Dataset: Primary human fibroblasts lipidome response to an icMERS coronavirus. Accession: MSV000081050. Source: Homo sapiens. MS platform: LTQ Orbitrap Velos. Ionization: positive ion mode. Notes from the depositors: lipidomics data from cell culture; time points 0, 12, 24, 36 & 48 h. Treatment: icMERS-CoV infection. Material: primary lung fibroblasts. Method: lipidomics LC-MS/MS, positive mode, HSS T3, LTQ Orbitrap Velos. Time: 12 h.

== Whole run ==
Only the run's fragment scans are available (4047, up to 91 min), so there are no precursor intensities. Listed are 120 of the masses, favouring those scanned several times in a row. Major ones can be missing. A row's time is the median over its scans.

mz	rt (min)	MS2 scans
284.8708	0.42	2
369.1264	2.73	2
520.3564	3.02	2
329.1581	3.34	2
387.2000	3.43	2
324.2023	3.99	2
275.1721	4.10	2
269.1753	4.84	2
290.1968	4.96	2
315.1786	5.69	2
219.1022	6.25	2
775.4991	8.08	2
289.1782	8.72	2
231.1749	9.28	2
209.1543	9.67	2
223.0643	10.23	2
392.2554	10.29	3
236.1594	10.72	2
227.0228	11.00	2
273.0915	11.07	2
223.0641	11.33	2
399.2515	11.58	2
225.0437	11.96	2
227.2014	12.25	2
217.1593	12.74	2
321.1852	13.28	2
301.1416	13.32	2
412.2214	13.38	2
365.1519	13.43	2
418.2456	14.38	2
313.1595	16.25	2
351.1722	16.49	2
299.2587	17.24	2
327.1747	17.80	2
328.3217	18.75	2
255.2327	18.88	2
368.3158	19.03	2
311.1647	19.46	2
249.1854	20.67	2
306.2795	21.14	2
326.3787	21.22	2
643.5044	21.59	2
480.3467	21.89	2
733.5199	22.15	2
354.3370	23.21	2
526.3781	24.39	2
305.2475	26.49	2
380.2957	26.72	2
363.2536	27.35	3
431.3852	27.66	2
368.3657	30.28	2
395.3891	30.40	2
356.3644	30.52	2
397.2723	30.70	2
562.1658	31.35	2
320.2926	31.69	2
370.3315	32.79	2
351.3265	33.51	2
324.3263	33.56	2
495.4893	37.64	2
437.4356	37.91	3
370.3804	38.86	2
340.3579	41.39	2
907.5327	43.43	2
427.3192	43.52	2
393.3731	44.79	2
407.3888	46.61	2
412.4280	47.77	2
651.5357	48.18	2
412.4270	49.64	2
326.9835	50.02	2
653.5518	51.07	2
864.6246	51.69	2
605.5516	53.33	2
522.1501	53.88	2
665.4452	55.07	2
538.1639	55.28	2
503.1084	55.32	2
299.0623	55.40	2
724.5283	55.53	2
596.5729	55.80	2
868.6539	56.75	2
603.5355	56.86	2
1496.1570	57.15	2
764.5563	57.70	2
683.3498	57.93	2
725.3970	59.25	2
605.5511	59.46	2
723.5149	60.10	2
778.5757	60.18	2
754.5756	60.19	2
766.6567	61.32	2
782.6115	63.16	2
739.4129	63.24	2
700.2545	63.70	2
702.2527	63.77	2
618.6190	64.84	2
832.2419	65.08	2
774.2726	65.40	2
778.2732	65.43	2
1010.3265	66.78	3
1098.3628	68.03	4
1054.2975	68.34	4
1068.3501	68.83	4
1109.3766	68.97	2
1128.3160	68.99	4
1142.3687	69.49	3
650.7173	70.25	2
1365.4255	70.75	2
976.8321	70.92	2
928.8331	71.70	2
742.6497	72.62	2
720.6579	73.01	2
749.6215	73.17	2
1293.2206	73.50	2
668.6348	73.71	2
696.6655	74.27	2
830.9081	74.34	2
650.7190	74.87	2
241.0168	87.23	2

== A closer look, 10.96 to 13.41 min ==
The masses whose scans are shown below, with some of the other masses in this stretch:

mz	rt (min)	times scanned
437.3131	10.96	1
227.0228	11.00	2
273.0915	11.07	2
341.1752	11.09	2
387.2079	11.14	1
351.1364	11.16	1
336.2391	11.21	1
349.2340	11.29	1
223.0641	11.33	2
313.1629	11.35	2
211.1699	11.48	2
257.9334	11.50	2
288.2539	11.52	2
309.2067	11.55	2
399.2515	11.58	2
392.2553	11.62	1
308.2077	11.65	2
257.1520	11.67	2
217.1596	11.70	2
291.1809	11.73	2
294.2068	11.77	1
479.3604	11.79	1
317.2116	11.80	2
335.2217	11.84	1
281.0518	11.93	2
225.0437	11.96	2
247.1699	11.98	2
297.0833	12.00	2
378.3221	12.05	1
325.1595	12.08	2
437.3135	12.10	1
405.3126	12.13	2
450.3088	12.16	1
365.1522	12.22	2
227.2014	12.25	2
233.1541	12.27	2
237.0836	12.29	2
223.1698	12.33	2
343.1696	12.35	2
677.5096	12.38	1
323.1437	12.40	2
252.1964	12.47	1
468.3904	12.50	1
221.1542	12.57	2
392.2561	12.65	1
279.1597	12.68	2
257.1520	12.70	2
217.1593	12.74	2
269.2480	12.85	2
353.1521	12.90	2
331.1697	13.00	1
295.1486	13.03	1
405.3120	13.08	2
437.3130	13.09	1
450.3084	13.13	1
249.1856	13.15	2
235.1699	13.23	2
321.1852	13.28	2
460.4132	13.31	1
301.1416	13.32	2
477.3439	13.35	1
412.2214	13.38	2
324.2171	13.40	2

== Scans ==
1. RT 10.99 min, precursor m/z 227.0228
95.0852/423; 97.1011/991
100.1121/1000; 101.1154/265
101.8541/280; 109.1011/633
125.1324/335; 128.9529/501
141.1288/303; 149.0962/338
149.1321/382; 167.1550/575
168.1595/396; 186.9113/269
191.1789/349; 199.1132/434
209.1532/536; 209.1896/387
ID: Formula: undetermined. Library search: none.

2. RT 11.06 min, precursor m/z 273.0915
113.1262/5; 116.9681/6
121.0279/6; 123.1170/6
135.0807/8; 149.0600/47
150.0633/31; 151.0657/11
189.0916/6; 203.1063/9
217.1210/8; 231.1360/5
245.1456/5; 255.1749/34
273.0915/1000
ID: Small ions: 135.0807 C9H11O+, 123.1170 C9H15+. Formula: undetermined. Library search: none.

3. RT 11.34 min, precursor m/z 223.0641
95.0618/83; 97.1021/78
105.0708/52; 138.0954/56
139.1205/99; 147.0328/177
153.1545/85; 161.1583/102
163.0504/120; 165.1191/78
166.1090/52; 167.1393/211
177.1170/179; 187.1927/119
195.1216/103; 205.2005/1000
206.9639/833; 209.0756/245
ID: Likely siloxane background ion. A better scan would help confirm this. (p = 0.93)

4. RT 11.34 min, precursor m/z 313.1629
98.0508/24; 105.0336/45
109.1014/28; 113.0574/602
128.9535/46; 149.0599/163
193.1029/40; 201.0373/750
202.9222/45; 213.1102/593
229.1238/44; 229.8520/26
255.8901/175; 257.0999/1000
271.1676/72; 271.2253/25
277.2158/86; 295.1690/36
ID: Likely formula C14H26O6 ([M+Na]+, ion C14H26NaO6+). (p = 0.73).
Peak assignments: 105.0336: C7H5O+; 113.0574: C4H10NaO2+; 149.0599: C9H9O2+; 201.0373: C6H10NaO6+; 213.1102: C9H18NaO4+; 257.0999: C10H18NaO6+
Candidates for C14H26O6 [M+Na]+, with the chance of each: CC(C)(C)OC(=O)OCCCCOC(=O)OC(C)(C)C (in silico), p=0.14; none of these, p=0.86

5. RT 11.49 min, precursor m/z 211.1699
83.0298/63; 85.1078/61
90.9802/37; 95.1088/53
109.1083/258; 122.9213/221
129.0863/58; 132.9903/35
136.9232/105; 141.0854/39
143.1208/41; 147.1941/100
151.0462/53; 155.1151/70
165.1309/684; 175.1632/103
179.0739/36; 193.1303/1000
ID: The ion is C13H23O2+. A better scan would help confirm this. Some main peaks are unassigned, so the spectrum may be mixed.

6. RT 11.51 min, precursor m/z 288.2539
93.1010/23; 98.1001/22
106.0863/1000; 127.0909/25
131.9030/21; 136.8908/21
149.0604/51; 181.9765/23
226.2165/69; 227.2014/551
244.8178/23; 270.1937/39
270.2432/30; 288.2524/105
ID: Tentatively Lauryl diethanolamide, CCCCCCCCCCCC(=O)N(CCO)CCO or a related isomer (C16H33NO3, [M+H]+). (p = 0.66). Class: Fatty Acyls.
Peak assignments: 106.0863: C4H12NO2+; 226.2165: C14H28NO+; 227.2014: C14H27O2+; 288.2524: C16H34NO3+ precursor

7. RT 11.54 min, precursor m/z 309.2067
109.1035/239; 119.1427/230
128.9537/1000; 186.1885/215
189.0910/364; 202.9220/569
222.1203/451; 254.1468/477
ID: The ion is C18H29O4+. A better scan would help confirm this. Some main peaks are unassigned, so the spectrum may be mixed.

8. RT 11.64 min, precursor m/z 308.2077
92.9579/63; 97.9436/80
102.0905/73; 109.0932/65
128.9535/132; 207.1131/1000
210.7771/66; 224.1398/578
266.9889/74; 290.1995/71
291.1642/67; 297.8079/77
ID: Formula: undetermined. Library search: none.

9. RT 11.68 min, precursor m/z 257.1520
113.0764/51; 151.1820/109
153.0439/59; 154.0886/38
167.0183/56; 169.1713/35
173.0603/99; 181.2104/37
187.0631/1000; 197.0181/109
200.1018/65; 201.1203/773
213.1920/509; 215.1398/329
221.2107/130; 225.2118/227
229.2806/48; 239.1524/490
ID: The ion is C15H22NaO2+. This ion alone may not settle the call. Some main peaks are unassigned, so the spectrum may be mixed.

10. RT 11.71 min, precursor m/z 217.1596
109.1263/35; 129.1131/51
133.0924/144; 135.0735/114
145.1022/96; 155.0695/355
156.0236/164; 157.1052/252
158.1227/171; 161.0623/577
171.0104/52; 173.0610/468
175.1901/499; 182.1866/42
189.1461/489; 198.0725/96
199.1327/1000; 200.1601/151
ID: The ion is C15H21O+. A better scan would help confirm this. Some main peaks are unassigned, so the spectrum may be mixed.

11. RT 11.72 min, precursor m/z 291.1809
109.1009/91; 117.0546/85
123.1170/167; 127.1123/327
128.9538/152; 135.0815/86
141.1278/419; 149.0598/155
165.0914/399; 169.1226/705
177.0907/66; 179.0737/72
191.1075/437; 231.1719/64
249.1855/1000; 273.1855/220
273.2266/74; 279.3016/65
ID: Best ion formula, uncertain: C14H27O6+. This ion alone may not settle the call. (p = 0.74).
Peak assignments: 109.1009: C8H13+; 117.0546: C5H9O3+; 123.1170: C9H15+; 127.1123: C8H15O+; 135.0815: C9H11O+; 141.1278: C9H17O+; 149.0598: C9H9O2+; 169.1226: C10H17O2+; 177.0907: C11H13O2+; 191.1075: C12H15O2+

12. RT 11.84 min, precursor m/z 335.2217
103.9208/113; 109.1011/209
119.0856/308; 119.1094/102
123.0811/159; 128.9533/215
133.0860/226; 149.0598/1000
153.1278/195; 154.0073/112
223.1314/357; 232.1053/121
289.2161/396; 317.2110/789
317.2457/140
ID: Likely formula C20H30O4 ([M+H]+, ion C20H31O4+). (p = 0.89).
Peak assignments: 109.1011: C8H13+; 119.0856: C9H11+; 123.0811: C8H11O+; 149.0598: C9H9O2+; 153.1278: C10H17O+; 289.2161: C19H29O2+; 317.2110: C20H29O3+

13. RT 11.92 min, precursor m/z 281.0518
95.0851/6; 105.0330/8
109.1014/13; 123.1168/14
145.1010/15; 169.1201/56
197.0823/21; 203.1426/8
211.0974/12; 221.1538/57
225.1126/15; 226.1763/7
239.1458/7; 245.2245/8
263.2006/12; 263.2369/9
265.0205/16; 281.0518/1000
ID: Formula: undetermined. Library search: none.

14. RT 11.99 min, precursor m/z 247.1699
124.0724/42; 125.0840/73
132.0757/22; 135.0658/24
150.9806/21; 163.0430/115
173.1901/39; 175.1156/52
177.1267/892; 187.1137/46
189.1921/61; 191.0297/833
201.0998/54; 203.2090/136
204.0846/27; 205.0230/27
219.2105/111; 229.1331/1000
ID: The ion is C16H23O2+. A better scan would help confirm this. Some main peaks are unassigned, so the spectrum may be mixed.

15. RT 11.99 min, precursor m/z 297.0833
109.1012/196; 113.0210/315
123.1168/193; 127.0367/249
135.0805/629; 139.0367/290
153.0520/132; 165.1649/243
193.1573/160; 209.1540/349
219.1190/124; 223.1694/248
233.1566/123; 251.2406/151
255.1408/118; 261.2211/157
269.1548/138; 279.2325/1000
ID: Small ions: 135.0805 C9H11O+. Formula: undetermined. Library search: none.

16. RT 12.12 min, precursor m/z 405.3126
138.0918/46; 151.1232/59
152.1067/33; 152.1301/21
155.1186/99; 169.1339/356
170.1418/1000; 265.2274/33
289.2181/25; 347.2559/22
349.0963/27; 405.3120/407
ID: Small ions: 169.1339 C9H17N2O+, 155.1186 C8H15N2O+, 151.1232 C9H15N2+. Ranked ion formulas (unconfirmed): C24H41N2O3+, score 0.41. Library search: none.

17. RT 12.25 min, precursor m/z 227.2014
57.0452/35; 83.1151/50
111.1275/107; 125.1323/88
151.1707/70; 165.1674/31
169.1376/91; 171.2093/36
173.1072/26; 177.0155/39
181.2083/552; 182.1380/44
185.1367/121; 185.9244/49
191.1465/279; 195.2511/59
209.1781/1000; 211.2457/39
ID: The ion is C14H27O2+. A better scan would help confirm this. Some main peaks are unassigned, so the spectrum may be mixed.

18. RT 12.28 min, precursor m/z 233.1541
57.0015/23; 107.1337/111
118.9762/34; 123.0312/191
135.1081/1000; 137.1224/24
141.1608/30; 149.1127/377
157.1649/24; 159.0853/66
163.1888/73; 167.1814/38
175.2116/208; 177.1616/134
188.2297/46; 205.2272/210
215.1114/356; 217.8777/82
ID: The ion is C15H21O2+. A better scan would help confirm this. Some main peaks are unassigned, so the spectrum may be mixed.

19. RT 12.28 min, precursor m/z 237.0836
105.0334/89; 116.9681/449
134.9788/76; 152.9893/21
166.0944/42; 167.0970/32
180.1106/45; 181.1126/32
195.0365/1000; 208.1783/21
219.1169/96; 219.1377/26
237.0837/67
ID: Likely inorganic or metal-containing ion. (p = 0.93)

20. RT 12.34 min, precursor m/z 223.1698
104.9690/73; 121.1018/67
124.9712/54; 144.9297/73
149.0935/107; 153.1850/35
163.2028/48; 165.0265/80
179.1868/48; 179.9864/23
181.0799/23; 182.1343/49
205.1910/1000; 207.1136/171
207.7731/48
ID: Best ion formula, uncertain: C14H23O2+. A better scan would help confirm this. Some main peaks are unassigned, so the spectrum may be mixed.

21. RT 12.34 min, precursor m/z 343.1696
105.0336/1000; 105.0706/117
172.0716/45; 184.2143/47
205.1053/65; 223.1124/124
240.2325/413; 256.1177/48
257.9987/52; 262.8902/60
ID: Best ion formula, uncertain: C24H23O2+. This ion alone may not settle the call. (p = 0.52).
Peak assignments: 105.0336: C7H5O+; 105.0706: C8H9+; 223.1124: C16H15O+

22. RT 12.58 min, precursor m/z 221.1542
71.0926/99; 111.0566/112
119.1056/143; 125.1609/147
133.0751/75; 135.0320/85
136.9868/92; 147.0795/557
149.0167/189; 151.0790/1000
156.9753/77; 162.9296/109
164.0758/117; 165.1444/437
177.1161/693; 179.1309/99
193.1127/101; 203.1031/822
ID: The ion is C14H21O2+. A better scan would help confirm this. Some main peaks are unassigned, so the spectrum may be mixed.

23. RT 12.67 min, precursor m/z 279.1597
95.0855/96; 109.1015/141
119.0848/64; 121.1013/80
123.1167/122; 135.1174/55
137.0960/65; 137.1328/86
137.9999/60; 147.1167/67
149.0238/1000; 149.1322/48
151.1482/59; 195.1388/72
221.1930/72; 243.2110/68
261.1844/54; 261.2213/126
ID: Likely formula C16H22O4 ([M+H]+, ion C16H23O4+). (p = 0.92). Class: Benzene and substituted derivatives. A better scan would help confirm this.
Peak assignments: 95.0855: C7H11+; 109.1015: C8H13+; 119.0848: C9H11+; 121.1013: C9H13+; 123.1167: C9H15+; 135.1174: C10H15+; 137.0960: C9H13O+; 137.1328: C10H17+; 147.1167: C11H15+; 149.0238: C8H5O3+; 149.1322: C11H17+; 151.1482: C11H19+; 195.1388: C12H19O2+
Candidates for C16H22O4 [M+H]+, with the chance of each: Dibutyl phthalate, CCCCOC(=O)c1ccccc1C(=O)OCCCC, p=0.18; Diisobutyl phthalate, CC(C)COC(=O)c1ccccc1C(=O)OCC(C)C, p=0.10; MEHP, CCCCC(CC)COC(=O)c1ccccc1C(=O)O, p=0.05; Octyl hydrogen phthalate, CCCCCCCCOC(=O)c1ccccc1C(=O)O, p=0.04; none of these, p=0.63

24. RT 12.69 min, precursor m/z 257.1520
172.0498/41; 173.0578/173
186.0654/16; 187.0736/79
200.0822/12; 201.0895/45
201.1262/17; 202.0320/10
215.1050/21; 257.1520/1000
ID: Likely formula C15H22O2 ([M+Na]+, ion C15H22NaO2+). This ion alone may not settle the call. (p = 0.89).
Peak assignments: 172.0498: C9H9NaO2+•; 173.0578: C9H10NaO2+; 187.0736: C10H12NaO2+; 201.0895: C11H14NaO2+; 215.1050: C12H16NaO2+; 257.1520: C15H22NaO2+ precursor

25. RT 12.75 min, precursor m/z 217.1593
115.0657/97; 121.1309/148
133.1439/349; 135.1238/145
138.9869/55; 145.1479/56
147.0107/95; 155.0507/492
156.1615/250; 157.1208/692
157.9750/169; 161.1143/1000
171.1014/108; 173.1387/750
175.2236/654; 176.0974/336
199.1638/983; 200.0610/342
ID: The ion is C15H21O+. A better scan would help confirm this. Some main peaks are unassigned, so the spectrum may be mixed.

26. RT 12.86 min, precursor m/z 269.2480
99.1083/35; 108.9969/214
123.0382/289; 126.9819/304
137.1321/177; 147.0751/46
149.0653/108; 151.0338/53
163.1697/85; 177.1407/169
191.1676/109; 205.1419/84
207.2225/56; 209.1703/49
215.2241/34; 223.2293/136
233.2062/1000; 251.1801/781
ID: Best ion formula, uncertain: C17H33O2+. Some main peaks are unassigned, so the spectrum may be mixed.

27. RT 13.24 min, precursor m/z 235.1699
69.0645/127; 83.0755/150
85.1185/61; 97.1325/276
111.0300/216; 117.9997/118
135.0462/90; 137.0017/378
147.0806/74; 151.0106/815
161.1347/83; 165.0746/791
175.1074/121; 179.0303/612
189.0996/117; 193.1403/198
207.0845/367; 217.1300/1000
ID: The ion is C15H23O2+. A better scan would help confirm this. Some main peaks are unassigned, so the spectrum may be mixed.

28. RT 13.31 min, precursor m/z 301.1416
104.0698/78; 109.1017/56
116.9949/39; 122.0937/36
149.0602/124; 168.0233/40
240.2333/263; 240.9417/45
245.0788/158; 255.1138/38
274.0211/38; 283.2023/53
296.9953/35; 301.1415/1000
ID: Best ion formula, uncertain: C16H22NaO4+.

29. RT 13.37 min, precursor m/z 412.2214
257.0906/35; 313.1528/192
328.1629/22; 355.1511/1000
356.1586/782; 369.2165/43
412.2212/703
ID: Losses from the precursor: C4H8 to 356.1586. Ranked ion formulas (unconfirmed): C21H31N3NaO4+, score 0.13. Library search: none.

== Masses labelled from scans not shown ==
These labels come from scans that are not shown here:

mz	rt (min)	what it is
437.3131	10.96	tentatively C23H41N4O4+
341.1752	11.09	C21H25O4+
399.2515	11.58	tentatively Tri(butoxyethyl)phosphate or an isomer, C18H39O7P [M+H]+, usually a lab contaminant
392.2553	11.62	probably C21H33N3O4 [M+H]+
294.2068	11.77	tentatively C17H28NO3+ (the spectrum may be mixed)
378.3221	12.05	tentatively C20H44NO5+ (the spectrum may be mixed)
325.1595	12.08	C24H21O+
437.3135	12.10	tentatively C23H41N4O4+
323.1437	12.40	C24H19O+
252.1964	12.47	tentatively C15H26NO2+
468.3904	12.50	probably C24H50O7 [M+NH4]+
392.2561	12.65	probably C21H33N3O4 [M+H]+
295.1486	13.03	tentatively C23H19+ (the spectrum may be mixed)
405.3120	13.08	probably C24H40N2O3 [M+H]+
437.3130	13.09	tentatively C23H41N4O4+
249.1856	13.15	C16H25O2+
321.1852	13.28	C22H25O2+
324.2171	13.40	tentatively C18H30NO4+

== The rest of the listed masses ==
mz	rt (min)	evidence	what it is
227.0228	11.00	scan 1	unknown
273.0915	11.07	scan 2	unknown
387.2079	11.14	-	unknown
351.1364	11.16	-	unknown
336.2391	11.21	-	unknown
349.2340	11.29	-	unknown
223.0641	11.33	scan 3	probably a siloxane background ion
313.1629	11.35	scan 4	probably C14H26O6 [M+Na]+
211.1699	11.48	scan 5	probably C13H23O2+ (the spectrum may be mixed)
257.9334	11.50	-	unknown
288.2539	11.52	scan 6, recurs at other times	tentatively Lauryl diethanolamide or an isomer, C16H33NO3 [M+H]+, usually a lab contaminant (perhaps background, or a peak's tail)
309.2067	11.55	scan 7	probably C18H29O4+ (the spectrum may be mixed)
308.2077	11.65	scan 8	unknown
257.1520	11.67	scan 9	probably C15H22NaO2+ (the spectrum may be mixed)
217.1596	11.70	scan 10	probably C15H21O+ (the spectrum may be mixed)
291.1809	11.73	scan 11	tentatively C14H27O6+
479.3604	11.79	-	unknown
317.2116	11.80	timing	probably [M+H-H2O]+ of the molecule that gives 335.2217 (C20H30O4)
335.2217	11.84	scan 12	probably C20H30O4 [M+H]+
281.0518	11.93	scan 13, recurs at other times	unknown (perhaps background, or a peak's tail)
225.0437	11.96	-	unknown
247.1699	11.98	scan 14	probably C16H23O2+ (the spectrum may be mixed)
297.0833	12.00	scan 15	unknown
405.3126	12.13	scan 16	unknown
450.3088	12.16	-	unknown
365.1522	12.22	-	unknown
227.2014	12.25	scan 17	probably C14H27O2+ (the spectrum may be mixed)
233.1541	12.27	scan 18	probably C15H21O2+ (the spectrum may be mixed)
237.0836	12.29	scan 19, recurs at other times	probably an inorganic or metal-containing ion (perhaps background, or a peak's tail)
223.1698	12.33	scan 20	tentatively C14H23O2+ (the spectrum may be mixed)
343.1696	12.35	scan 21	tentatively C24H23O2+
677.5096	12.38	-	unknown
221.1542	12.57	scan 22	probably C14H21O2+ (the spectrum may be mixed)
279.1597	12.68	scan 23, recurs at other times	probably C16H22O4 [M+H]+ (perhaps background, or a peak's tail)
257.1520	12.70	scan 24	probably C15H22O2 [M+Na]+
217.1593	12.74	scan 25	probably C15H21O+ (the spectrum may be mixed)
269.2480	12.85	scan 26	tentatively C17H33O2+ (the spectrum may be mixed)
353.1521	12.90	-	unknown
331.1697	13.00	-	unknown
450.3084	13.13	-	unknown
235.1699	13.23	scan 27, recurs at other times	probably C15H23O2+ (the spectrum may be mixed) (perhaps background, or a peak's tail)
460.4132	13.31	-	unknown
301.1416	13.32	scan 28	tentatively C16H22NaO4+
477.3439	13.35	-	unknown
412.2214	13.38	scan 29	unknown

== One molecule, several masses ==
- At 11.84 min, 2 masses probably come from one molecule, C20H30O4: 335.2217 [M+H]+ and 317.2116 [M+H-H2O]+.